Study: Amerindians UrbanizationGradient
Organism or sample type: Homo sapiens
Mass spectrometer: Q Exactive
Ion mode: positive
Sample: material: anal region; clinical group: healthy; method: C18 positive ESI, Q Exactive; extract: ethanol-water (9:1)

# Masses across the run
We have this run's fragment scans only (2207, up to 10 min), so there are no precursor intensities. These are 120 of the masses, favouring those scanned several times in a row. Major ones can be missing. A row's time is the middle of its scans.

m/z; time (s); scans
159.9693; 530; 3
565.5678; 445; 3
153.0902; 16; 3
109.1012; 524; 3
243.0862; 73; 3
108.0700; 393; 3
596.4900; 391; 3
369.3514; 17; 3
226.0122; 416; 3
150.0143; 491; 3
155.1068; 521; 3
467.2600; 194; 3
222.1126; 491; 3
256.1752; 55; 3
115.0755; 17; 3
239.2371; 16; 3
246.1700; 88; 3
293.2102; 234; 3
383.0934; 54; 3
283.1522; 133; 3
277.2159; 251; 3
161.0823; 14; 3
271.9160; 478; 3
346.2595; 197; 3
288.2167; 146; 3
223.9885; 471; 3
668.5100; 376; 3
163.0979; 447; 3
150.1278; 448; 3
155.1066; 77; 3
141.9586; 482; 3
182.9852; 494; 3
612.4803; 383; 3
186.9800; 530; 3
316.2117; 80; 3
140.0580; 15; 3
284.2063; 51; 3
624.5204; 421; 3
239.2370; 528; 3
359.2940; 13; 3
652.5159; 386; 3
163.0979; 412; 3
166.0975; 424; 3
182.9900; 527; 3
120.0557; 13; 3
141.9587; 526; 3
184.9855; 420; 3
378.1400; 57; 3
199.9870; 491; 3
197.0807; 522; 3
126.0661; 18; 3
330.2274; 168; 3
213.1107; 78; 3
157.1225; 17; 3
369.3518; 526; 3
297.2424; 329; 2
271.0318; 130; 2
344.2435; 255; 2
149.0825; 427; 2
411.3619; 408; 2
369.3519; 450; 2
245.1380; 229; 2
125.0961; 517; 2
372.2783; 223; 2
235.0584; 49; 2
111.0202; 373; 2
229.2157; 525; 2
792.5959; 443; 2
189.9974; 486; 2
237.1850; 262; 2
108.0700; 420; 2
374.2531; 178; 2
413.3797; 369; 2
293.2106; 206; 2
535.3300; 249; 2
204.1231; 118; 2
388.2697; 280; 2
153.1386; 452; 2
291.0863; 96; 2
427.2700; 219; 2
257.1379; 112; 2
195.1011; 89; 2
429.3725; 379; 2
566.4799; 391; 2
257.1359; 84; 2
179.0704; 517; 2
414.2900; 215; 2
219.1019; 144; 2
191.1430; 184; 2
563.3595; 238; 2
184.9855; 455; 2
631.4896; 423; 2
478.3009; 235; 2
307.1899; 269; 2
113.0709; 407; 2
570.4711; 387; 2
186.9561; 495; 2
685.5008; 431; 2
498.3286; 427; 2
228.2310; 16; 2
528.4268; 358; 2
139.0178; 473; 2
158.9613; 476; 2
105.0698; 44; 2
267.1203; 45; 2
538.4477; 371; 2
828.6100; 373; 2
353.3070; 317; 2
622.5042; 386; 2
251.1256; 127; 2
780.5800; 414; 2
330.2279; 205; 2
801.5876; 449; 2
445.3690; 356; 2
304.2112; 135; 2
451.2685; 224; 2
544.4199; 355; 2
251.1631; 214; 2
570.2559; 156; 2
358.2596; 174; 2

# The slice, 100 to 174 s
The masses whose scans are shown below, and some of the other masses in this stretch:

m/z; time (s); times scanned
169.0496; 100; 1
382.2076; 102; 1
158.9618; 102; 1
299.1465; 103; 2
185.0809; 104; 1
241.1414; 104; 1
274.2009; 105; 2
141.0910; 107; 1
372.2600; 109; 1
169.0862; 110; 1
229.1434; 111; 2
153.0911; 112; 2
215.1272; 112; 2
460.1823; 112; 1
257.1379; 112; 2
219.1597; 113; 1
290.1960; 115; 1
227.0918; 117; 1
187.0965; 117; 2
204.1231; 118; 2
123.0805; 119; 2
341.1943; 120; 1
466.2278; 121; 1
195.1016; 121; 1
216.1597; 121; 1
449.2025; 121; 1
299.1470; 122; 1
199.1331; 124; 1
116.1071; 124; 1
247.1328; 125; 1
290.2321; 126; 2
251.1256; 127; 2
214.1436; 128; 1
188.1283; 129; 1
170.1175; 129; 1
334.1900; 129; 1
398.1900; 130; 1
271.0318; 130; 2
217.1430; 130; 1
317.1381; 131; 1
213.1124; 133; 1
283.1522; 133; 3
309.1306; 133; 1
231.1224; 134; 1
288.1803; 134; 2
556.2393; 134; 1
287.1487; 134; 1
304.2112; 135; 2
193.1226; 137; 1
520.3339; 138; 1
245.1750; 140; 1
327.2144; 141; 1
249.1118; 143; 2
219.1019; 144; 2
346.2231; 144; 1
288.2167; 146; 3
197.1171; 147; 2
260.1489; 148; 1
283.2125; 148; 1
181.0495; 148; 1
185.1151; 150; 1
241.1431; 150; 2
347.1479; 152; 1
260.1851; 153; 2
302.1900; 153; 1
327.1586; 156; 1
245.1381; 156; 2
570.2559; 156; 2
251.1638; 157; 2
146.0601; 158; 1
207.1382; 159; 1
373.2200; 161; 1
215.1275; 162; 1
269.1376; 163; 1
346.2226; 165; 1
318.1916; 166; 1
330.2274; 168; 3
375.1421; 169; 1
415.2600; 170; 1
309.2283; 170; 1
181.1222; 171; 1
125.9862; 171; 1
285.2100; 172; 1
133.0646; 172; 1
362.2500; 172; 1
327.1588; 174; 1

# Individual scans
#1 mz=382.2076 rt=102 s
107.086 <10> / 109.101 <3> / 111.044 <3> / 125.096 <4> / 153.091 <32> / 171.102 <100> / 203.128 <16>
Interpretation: Likely formula C16H28O9 ([M+NH4]+, ion C16H32NO9+). (p = 0.98).
Fragment ions: 107.086 = C8H11+; 153.091 = C9H13O2+; 171.102 = C9H15O3+; 203.128 = C10H19O4+ (C6H13NO5 lost)

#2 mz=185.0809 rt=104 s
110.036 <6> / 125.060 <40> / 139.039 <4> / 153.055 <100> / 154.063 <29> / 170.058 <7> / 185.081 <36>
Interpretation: 3,4,5-Trimethoxyphenol, C9H12O4, [M+H]+, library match (level 2). SMILES COc1cc(O)cc(OC)c1OC.
Fragment ions: 125.060 = C7H9O2+ (C2H4O2 lost); 139.039 = C7H7O3+ (C2H6O lost); 153.055 = C8H9O3+ (CH4O lost); 154.063 = C8H10O3+•; 185.081 = C9H13O4+ (precursor)

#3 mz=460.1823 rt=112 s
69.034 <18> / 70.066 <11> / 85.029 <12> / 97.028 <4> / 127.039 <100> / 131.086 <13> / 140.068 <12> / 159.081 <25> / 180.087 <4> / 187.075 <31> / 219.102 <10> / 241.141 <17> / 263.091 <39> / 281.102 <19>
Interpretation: Likely formula C20H26O11 ([M+NH4]+, ion C20H30NO11+). (p = 0.95).
Fragment ions: 69.034 = C4H5O+; 85.029 = C4H5O2+; 127.039 = C6H7O3+; 131.086 = C10H11+; 159.081 = C11H11O+; 180.087 = C6H14NO5+; 187.075 = C12H11O2+; 219.102 = C13H15O3+; 263.091 = C14H15O5+ (C6H15NO6 lost); 281.102 = C14H17O6+ (C6H13NO5 lost)

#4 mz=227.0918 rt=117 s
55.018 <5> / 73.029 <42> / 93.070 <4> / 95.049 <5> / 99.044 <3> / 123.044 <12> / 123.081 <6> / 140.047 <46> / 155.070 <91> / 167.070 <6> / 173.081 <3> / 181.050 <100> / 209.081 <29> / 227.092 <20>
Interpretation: Likely formula C11H14O5 ([M+H]+, ion C11H15O5+). (p = 0.99).
Chance of each structure for C11H14O5 [M+H]+: COc1cc(C(=O)CCO)cc(OC)c1O: 0.44; COc1cc(C(=O)CCO)cc(CO)c1O: 0.03; none of these: 0.53
Fragment ions: 55.018 = C3H3O+ (C8H12O4 lost); 73.029 = C3H5O2+ (C8H10O3 lost); 95.049 = C6H7O+ (C5H8O4 lost); 123.044 = C7H7O2+ (C4H8O3 lost); 140.047 = C7H8O3+•; 155.070 = C8H11O3+ (C3H4O2 lost); 167.070 = C9H11O3+ (C2H4O2 lost); 181.050 = C9H9O4+ (C2H6O lost); 209.081 = C11H13O4+ (H2O lost); 227.092 = C11H15O5+ (precursor)

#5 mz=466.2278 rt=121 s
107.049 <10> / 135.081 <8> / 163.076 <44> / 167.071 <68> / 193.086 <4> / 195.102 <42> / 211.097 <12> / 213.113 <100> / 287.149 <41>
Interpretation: Likely formula C20H32O11 ([M+NH4]+, ion C20H36NO11+). (p = 1.00).
Chance of each structure for C20H32O11 [M+NH4]+: COc1cc(CCCO)cc(OC)c1OC(CO)COC1OC(CO)C(O)C(O)C1O (in silico): 0.14; COc1cc(OC(CO)COC2OC(CO)C(O)C(O)C2O)c(OC)cc1CCCO: 0.06; none of these: 0.80
Fragment ions: 107.049 = C7H7O+; 135.081 = C9H11O+; 163.076 = C10H11O2+; 167.071 = C9H11O3+; 195.102 = C11H15O3+; 211.097 = C11H15O4+; 213.113 = C11H17O4+; 287.149 = C14H23O6+ (C6H13NO5 lost)

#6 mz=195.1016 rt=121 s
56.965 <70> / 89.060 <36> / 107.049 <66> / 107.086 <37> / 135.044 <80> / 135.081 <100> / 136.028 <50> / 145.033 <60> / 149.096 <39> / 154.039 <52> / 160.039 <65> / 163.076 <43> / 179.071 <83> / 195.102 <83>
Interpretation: Likely formula C11H14O3 ([M+H]+, ion C11H15O3+). (p = 0.91).
Fragment ions: 107.049 = C7H7O+ (C4H8O2 lost); 107.086 = C8H11+ (C3H4O3 lost); 135.044 = C8H7O2+ (C3H8O lost); 135.081 = C9H11O+ (C2H4O2 lost); 149.096 = C10H13O+ (CH2O2 lost); 163.076 = C10H11O2+ (CH4O lost); 179.071 = C10H11O3+ (CH4 lost); 195.102 = C11H15O3+ (precursor)

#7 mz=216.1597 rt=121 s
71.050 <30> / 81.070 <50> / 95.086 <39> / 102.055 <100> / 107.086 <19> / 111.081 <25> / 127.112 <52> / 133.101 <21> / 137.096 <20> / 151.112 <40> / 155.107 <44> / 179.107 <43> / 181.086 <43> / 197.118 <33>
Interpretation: The ion is C11H22NO3+. (p = 0.98).
Fragment ions: 71.050 = C4H7O+ (C7H15NO2 lost); 81.070 = C6H9+ (C5H13NO3 lost); 95.086 = C7H11+ (C4H11NO3 lost); 102.055 = C4H8NO2+ (C7H14O lost); 107.086 = C8H11+; 111.081 = C7H11O+ (C4H11NO2 lost); 127.112 = C8H15O+ (C3H7NO2 lost); 137.096 = C9H13O+; 151.112 = C10H15O+; 155.107 = C9H15O2+ (C2H7NO lost)

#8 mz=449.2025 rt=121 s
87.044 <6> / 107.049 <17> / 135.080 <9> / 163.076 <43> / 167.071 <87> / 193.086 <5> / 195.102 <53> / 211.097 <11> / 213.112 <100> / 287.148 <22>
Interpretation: Appears at about the same time as scan 5, and together they fit one molecule, C20H32O11, as [M+NH4]+ there and [M+H]+ here. That would make the ion C20H33O11+.
Chance of each structure for C20H32O11 [M+H]+: COc1cc(CCCO)cc(OC)c1OC(CO)COC1OC(CO)C(O)C(O)C1O (in silico): 0.08; COc1cc(OC(CO)COC2OC(CO)C(O)C(O)C2O)c(OC)cc1CCCO: 0.04; none of these: 0.88
Fragment ions: 87.044 = C4H7O2+; 107.049 = C7H7O+; 135.080 = C9H11O+; 163.076 = C10H11O2+; 167.071 = C9H11O3+; 193.086 = C11H13O3+; 195.102 = C11H15O3+; 211.097 = C11H15O4+; 213.112 = C11H17O4+; 287.148 = C14H23O6+ (C6H10O5 lost)

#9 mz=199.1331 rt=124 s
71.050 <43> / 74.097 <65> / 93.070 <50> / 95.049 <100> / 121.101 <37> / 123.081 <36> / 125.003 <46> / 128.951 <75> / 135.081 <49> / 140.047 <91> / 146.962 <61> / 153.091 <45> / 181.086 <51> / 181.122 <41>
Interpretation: Likely formula C11H18O3 ([M+H]+, ion C11H19O3+). (p = 0.93).
Fragment ions: 71.050 = C4H7O+ (C7H12O2 lost); 93.070 = C7H9+ (C4H10O3 lost); 95.049 = C6H7O+ (C5H12O2 lost); 135.081 = C9H11O+; 153.091 = C9H13O2+ (C2H6O lost); 181.122 = C11H17O2+ (H2O lost)

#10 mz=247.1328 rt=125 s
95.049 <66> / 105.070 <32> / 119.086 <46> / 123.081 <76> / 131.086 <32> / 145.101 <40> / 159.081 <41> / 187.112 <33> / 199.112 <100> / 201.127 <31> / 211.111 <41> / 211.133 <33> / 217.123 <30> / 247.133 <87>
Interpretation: The ion is C15H19O3+. (p = 1.00).
Fragment ions: 95.049 = C6H7O+ (C9H12O2 lost); 105.070 = C8H9+ (C7H10O3 lost); 119.086 = C9H11+ (C6H8O3 lost); 131.086 = C10H11+ (C5H8O3 lost); 145.101 = C11H13+ (C4H6O3 lost); 159.081 = C11H11O+ (C4H8O2 lost); 187.112 = C13H15O+ (C2H4O2 lost); 199.112 = C14H15O+ (CH4O2 lost); 201.127 = C14H17O+ (CH2O2 lost); 211.111 = C15H15O+ (2 H2O lost); 217.123 = C14H17O2+ (CH2O lost); 247.133 = C15H19O3+ (precursor)

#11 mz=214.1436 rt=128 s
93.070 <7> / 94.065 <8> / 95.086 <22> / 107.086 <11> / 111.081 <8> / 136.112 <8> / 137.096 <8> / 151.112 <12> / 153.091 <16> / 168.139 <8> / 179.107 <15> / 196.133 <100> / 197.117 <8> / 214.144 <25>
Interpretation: The ion is C11H20NO3+. (p = 1.00).
Fragment ions: 93.070 = C7H9+ (C4H11NO3 lost); 95.086 = C7H11+ (C4H9NO3 lost); 107.086 = C8H11+ (C3H9NO3 lost); 111.081 = C7H11O+ (C4H9NO2 lost); 137.096 = C9H13O+ (C2H7NO2 lost); 151.112 = C10H15O+ (CH5NO2 lost); 153.091 = C9H13O2+ (C2H7NO lost); 168.139 = C10H18NO+ (CH2O2 lost); 179.107 = C11H15O2+ (H2O + NH3 lost); 196.133 = C11H18NO2+ (H2O lost); 197.117 = C11H17O3+ (NH3 lost); 214.144 = C11H20NO3+ (precursor)

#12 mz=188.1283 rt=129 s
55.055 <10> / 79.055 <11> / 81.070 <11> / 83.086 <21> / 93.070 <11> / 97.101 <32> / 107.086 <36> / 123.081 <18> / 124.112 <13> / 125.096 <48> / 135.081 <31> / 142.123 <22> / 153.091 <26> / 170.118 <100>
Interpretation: Tentatively 9-amino-9-oxononanoic acid, NC(=O)CCCCCCCC(=O)O (C9H17NO3, [M+H]+). (p = 0.51). Class: Fatty Acyls.
Chance of each structure for C9H17NO3 [M+H]+: 9-amino-9-oxononanoic acid, NC(=O)CCCCCCCC(=O)O: 0.51; 8-amino-7-oxononanoic acid, CC(N)C(=O)CCCCCC(=O)O: 0.07; 8-amino-2-methyl-8-oxooctanoic acid, CC(CCCCCC(N)=O)C(=O)O: 0.05; none of these: 0.37
Fragment ions: 55.055 = C4H7+ (C5H11NO3 lost); 79.055 = C6H7+; 81.070 = C6H9+ (C3H9NO3 lost); 83.086 = C6H11+ (C3H7NO3 lost); 93.070 = C7H9+; 97.101 = C7H13+ (C2H5NO3 lost); 107.086 = C8H11+; 124.112 = C8H14N+ (CH2O2 + H2O lost); 135.081 = C9H11O+ (2 H2O + NH3 lost); 142.123 = C8H16NO+ (CH2O2 lost); 153.091 = C9H13O2+ (H2O + NH3 lost); 170.118 = C9H16NO2+ (H2O lost)

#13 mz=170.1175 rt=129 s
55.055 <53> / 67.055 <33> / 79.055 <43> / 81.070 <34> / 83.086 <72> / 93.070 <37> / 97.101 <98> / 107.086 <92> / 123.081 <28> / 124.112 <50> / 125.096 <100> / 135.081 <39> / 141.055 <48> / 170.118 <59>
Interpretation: Elutes with scan 12, and together they fit one molecule, C9H17NO3, as [M+H]+ there and [M+H-H2O]+ here. So this ion is probably C9H16NO2+.
Fragment ions: 55.055 = C4H7+ (C5H9NO2 lost); 67.055 = C5H7+ (C4H9NO2 lost); 79.055 = C6H7+ (C3H9NO2 lost); 81.070 = C6H9+ (C3H7NO2 lost); 83.086 = C6H11+ (C3H5NO2 lost); 93.070 = C7H9+ (C2H7NO2 lost); 97.101 = C7H13+ (C2H3NO2 lost); 107.086 = C8H11+ (CH5NO2 lost); 124.112 = C8H14N+ (CH2O2 lost); 135.081 = C9H11O+ (H2O + NH3 lost); 170.118 = C9H16NO2+ (precursor)

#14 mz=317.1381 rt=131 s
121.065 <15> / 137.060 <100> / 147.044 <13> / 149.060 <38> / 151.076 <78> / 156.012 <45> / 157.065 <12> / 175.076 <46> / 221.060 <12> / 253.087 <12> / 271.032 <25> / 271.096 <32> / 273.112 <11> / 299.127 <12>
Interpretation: Level 4: C18H21O5+.
Fragment ions: 121.065 = C8H9O+ (C10H12O4 lost); 137.060 = C8H9O2+ (C10H12O3 lost); 147.044 = C9H7O2+ (C9H14O3 lost); 149.060 = C9H9O2+ (C9H12O3 lost); 151.076 = C9H11O2+ (C9H10O3 lost); 157.065 = C11H9O+ (C7H12O4 lost); 175.076 = C11H11O2+ (C7H10O3 lost); 221.060 = C15H9O2+; 253.087 = C16H13O3+; 271.096 = C16H15O4+ (C2H6O lost); 273.112 = C16H17O4+ (C2H4O lost); 299.127 = C18H19O4+ (H2O lost)

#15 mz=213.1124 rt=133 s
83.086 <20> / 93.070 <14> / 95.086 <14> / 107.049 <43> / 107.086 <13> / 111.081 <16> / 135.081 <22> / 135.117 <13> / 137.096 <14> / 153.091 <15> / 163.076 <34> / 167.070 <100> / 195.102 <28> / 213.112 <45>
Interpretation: The ion is C11H17O4+. (p = 1.00). Class: Phenols.
Fragment ions: 83.086 = C6H11+ (C5H6O4 lost); 93.070 = C7H9+ (C4H8O4 lost); 95.086 = C7H11+ (C4H6O4 lost); 107.049 = C7H7O+ (C4H10O3 lost); 107.086 = C8H11+ (C3H6O4 lost); 111.081 = C7H11O+ (C4H6O3 lost); 135.081 = C9H11O+ (C2H6O3 lost); 135.117 = C10H15+ (CH2O4 lost); 137.096 = C9H13O+ (C2H4O3 lost); 153.091 = C9H13O2+ (C2H4O2 lost); 163.076 = C10H11O2+; 167.070 = C9H11O3+ (C2H6O lost); 195.102 = C11H15O3+ (H2O lost); 213.112 = C11H17O4+ (precursor)

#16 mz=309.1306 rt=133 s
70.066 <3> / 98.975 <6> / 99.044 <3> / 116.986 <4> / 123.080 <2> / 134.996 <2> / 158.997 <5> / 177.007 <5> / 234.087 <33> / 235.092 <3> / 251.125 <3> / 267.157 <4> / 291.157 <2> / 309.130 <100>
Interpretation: Likely formula C14H22O6 ([M+Na]+, ion C14H22NaO6+). (p = 0.97).
Chance of each structure for C14H22O6 [M+Na]+: COc1cc(CCCO)cc(OC)c1OC(CO)CO: 0.19; none of these: 0.81
Fragment ions: 99.044 = C5H7O2+; 234.087 = C11H15NaO4+•; 251.125 = C12H20NaO4+ (C2H2O2 lost); 309.130 = C14H22NaO6+ (precursor)

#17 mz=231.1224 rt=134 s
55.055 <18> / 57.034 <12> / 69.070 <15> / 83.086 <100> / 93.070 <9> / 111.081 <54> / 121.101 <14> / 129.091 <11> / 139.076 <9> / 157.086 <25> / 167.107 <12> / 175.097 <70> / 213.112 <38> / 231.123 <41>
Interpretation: Likely formula C11H18O5 ([M+H]+, ion C11H19O5+). (p = 0.89).
Chance of each structure for C11H18O5 [M+H]+: 8-(oxiran-2-ylmethoxy)-8-oxooctanoic acid, O=C(O)CCCCCCC(=O)OCC1CO1: 0.28; none of these: 0.72
Fragment ions: 55.055 = C4H7+ (C7H12O5 lost); 57.034 = C3H5O+ (C8H14O4 lost); 69.070 = C5H9+ (C6H10O5 lost); 83.086 = C6H11+ (C5H8O5 lost); 93.070 = C7H9+ (C4H10O5 lost); 111.081 = C7H11O+ (C4H8O4 lost); 129.091 = C7H13O2+ (C4H6O3 lost); 139.076 = C8H11O2+ (C3H8O3 lost); 157.086 = C8H13O3+ (C3H6O2 lost); 167.107 = C10H15O2+ (CH2O2 + H2O lost); 175.097 = C8H15O4+ (C3H4O lost); 213.112 = C11H17O4+ (H2O lost); 231.123 = C11H19O5+ (precursor)

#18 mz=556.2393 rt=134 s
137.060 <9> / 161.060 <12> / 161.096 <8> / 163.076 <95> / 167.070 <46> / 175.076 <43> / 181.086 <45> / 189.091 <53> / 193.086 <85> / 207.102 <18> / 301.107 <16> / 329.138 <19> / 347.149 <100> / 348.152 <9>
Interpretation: Likely formula C26H34O12 ([M+NH4]+, ion C26H38NO12+). (p = 0.99).
Fragment ions: 137.060 = C8H9O2+; 161.060 = C10H9O2+; 161.096 = C11H13O+; 163.076 = C10H11O2+; 167.070 = C9H11O3+; 175.076 = C11H11O2+; 181.086 = C10H13O3+; 189.091 = C12H13O2+; 193.086 = C11H13O3+; 207.102 = C12H15O3+; 301.107 = C17H17O5+; 329.138 = C19H21O5+; 347.149 = C19H23O6+

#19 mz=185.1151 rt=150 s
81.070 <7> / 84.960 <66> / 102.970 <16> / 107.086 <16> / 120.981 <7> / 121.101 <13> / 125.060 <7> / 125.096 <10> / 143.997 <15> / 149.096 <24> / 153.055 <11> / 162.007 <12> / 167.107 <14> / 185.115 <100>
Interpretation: No formula scored well. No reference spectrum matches.

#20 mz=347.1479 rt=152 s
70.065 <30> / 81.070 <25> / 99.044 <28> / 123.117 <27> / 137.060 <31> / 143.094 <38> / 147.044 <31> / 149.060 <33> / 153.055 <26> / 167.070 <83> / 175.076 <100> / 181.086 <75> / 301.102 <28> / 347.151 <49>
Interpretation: Fragments with one fitting formula: 153.055 C8H9O3+, 123.117 C9H15+, 81.070 C6H9+, 70.065 C4H8N+. No formula scored well. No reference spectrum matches.

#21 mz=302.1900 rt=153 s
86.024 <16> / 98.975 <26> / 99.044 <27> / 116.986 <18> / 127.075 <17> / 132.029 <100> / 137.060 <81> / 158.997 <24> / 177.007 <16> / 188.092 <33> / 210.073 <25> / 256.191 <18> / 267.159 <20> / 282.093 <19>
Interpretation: Fragments with one fitting formula: 86.024 C3H4NO2+. No formula scored well. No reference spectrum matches.

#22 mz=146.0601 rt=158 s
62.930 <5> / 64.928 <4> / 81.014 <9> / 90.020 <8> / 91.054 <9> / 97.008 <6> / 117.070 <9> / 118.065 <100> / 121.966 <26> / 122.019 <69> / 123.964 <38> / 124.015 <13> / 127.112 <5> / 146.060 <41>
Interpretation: The ion is C9H8NO+. Much of the strong signal is not assigned to this ion.

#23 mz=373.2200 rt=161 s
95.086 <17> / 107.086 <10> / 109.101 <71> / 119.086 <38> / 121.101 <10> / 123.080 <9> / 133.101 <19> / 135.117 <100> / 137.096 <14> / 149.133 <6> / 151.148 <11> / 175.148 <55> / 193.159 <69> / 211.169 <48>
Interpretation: Likely formula C19H32O7 ([M+H]+, ion C19H33O7+). (p = 0.98).
Chance of each structure for C19H32O7 [M+H]+: CC1=CC(=O)CC(C)(C)C1CCC(C)OC1OC(CO)C(O)C(O)C1O: 0.12; none of these: 0.88
Fragment ions: 95.086 = C7H11+; 107.086 = C8H11+; 109.101 = C8H13+; 119.086 = C9H11+; 135.117 = C10H15+; 137.096 = C9H13O+; 149.133 = C11H17+; 151.148 = C11H19+; 175.148 = C13H19+ (C6H14O7 lost); 193.159 = C13H21O+ (C6H12O6 lost); 211.169 = C13H23O2+ (C6H10O5 lost)

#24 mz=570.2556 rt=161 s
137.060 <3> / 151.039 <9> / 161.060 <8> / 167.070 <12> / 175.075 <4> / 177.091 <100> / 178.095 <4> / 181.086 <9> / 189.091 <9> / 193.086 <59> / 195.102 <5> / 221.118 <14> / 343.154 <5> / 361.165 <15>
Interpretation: Tentatively COc1cc(C2Oc3c(OC)cc(CCCO)cc3C2COC2OC(CO)C(O)C(O)C2O)cc(OC)c1O or a related isomer (C27H36O12, [M+NH4]+). (p = 0.52).
Chance of each structure for C27H36O12 [M+NH4]+: COc1cc(C2Oc3c(OC)cc(CCCO)cc3C2COC2OC(CO)C(O)C(O)C2O)cc(OC)c1O: 0.25; none of these: 0.75
Fragment ions: 151.039 = C8H7O3+; 161.060 = C10H9O2+; 167.070 = C9H11O3+; 175.075 = C11H11O2+; 177.091 = C11H13O2+; 181.086 = C10H13O3+; 189.091 = C12H13O2+; 193.086 = C11H13O3+; 195.102 = C11H15O3+; 221.118 = C13H17O3+; 343.154 = C20H23O5+; 361.165 = C20H25O6+

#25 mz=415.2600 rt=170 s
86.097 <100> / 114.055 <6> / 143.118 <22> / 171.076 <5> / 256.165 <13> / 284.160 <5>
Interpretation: Fragments with one fitting formula: 171.076 C7H11N2O3+, 114.055 C5H8NO2+, 86.097 C5H12N+. No formula scored well. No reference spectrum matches.

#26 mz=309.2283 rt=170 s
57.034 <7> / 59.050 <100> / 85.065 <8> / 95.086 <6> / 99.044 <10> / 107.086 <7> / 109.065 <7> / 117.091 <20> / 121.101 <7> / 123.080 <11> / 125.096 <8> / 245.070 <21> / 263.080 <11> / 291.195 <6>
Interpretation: Likely formula C15H32O6 ([M+H]+, ion C15H33O6+). (p = 0.91). Class: Organooxygen compounds. This scan alone may not settle the call.
Chance of each structure for C15H32O6 [M+H]+: PPG (5), CC(O)COC(C)COC(C)COC(C)COC(C)CO: 0.10; none of these: 0.90
Fragment ions: 57.034 = C3H5O+; 59.050 = C3H7O+; 85.065 = C5H9O+; 95.086 = C7H11+; 99.044 = C5H7O2+; 107.086 = C8H11+; 109.065 = C7H9O+; 117.091 = C6H13O2+ (C9H20O4 lost)

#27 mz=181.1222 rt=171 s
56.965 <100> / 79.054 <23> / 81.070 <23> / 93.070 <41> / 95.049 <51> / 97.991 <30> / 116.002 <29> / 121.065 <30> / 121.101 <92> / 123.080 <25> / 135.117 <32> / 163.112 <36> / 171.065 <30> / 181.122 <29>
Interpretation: The ion is C11H17O2+. (p = 1.00).
Fragment ions: 79.054 = C6H7+ (C5H10O2 lost); 81.070 = C6H9+ (C5H8O2 lost); 93.070 = C7H9+ (C4H8O2 lost); 95.049 = C6H7O+ (C5H10O lost); 121.065 = C8H9O+ (C3H8O lost); 135.117 = C10H15+ (CH2O2 lost); 163.112 = C11H15O+ (H2O lost); 181.122 = C11H17O2+ (precursor)

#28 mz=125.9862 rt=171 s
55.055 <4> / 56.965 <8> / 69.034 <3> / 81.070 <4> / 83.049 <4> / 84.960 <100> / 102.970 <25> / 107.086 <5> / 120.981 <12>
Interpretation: Probably not a sample metabolite as such: calcium adduct ion, CaC3H4NO2+. (p = 0.65)

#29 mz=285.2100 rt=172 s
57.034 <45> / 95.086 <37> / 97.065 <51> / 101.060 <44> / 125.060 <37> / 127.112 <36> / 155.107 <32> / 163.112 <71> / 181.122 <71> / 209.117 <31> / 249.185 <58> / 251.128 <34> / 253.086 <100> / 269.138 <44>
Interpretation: Fragments with one fitting formula: 95.086 C7H11+, 57.034 C3H5O+. No formula scored well. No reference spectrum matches.

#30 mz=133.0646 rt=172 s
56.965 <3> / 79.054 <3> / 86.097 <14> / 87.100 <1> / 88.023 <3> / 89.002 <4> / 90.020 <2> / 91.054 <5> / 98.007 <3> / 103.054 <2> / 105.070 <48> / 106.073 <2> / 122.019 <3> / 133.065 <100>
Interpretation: Neutral losses: CO to 105.070, C2H2O to 91.054. Fragments with one fitting formula: 105.070 C8H9+, 91.054 C7H7+, 86.097 C5H12N+, 79.054 C6H7+. No formula scored well. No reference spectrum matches.

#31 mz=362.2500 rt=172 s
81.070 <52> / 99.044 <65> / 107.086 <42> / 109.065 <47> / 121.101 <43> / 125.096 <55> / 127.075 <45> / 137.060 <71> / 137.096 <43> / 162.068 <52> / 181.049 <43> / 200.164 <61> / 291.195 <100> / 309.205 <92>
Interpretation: Fragments with one fitting formula: 107.086 C8H11+, 81.070 C6H9+. No formula scored well. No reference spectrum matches.

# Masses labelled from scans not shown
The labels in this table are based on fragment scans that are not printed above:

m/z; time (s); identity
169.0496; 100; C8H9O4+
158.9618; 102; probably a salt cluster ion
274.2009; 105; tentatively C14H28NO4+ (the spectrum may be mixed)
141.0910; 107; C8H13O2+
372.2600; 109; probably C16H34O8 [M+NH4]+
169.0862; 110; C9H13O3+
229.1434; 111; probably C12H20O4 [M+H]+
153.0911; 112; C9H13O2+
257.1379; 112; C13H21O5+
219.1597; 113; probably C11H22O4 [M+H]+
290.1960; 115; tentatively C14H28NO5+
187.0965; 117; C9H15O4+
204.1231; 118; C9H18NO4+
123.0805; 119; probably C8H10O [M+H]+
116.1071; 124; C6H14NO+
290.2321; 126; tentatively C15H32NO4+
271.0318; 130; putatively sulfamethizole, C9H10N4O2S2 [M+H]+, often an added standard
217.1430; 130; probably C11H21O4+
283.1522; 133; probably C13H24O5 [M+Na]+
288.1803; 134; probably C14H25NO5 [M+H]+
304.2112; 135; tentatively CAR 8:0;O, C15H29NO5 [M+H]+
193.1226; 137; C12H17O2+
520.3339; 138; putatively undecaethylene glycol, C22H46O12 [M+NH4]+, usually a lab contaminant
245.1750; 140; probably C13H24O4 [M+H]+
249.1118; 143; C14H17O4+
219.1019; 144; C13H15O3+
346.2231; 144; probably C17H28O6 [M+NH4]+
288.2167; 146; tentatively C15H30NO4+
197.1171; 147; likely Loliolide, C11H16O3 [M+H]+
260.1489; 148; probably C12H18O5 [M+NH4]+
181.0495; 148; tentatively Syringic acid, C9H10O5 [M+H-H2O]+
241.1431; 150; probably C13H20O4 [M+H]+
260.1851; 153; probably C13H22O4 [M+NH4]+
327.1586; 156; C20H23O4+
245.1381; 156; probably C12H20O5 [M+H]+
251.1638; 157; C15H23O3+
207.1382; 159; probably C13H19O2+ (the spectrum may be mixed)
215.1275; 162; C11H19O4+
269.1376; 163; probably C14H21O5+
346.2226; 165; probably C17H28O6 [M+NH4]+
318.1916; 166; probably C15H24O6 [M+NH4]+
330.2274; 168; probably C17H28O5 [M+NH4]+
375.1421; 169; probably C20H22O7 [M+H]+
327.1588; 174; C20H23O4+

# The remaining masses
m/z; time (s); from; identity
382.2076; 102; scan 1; probably C16H28O9 [M+NH4]+
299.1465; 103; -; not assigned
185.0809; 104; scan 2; putatively 3,4,5-Trimethoxyphenol, C9H12O4 [M+H]+
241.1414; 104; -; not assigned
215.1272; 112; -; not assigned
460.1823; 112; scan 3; probably C20H26O11 [M+NH4]+
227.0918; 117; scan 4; probably C11H14O5 [M+H]+
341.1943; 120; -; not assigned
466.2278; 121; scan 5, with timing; probably [M+NH4]+ of the molecule that gives 449.2025 (C20H32O11)
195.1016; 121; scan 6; probably C11H14O3 [M+H]+
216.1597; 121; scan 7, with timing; probably [M+NH4]+ of the molecule that gives 199.1331 (C11H18O3)
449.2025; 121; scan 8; probably C20H32O11 [M+H]+
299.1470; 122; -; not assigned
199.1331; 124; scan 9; probably C11H18O3 [M+H]+
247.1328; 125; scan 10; C15H19O3+
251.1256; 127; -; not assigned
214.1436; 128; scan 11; C11H20NO3+
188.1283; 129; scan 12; tentatively 9-amino-9-oxononanoic acid, C9H17NO3 [M+H]+
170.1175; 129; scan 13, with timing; probably [M+H-H2O]+ of the molecule that gives 188.1283 (tentatively 9-amino-9-oxononanoic acid)
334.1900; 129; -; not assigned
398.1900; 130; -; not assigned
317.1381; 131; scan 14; C18H21O5+
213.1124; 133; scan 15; C11H17O4+
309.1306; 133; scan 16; probably C14H22O6 [M+Na]+
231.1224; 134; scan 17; probably C11H18O5 [M+H]+
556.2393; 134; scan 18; probably C26H34O12 [M+NH4]+
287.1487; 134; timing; probably [M+H]+ of the molecule that gives 309.1306 (C14H22O6)
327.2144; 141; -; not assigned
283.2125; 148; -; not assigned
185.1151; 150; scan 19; not assigned
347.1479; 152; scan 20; not assigned
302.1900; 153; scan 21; not assigned
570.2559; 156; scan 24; tentatively COc1cc(C2Oc3c(OC)cc(CCCO)cc3C2COC2OC(CO)C(O)C(O)C2O)cc(OC)c1O or an isomer, C27H36O12 [M+NH4]+
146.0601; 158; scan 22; probably C9H8NO+ (the spectrum may be mixed)
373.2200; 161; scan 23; probably C19H32O7 [M+H]+
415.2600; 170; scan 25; not assigned
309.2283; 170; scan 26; probably C15H32O6 [M+H]+
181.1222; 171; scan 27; C11H17O2+
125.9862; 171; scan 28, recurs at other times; probably a calcium adduct ion (perhaps background, or a peak's tail)
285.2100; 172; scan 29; not assigned
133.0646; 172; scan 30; not assigned
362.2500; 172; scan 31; not assigned

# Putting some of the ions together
- At 121 s, 2 masses probably come from one molecule, C20H32O11: 449.2025 [M+H]+ and 466.2278 [M+NH4]+.
- At 124 s, 2 masses probably come from one molecule, C11H18O3: 199.1331 [M+H]+ and 216.1597 [M+NH4]+.
- At 129 s, 2 masses probably come from one molecule, tentatively 9-amino-9-oxononanoic acid (C9H17NO3): 188.1283 [M+H]+ and 170.1175 [M+H-H2O]+.
- At 133 s, 2 masses probably come from one molecule, C14H22O6: 309.1306 [M+Na]+ and 287.1487 [M+H]+.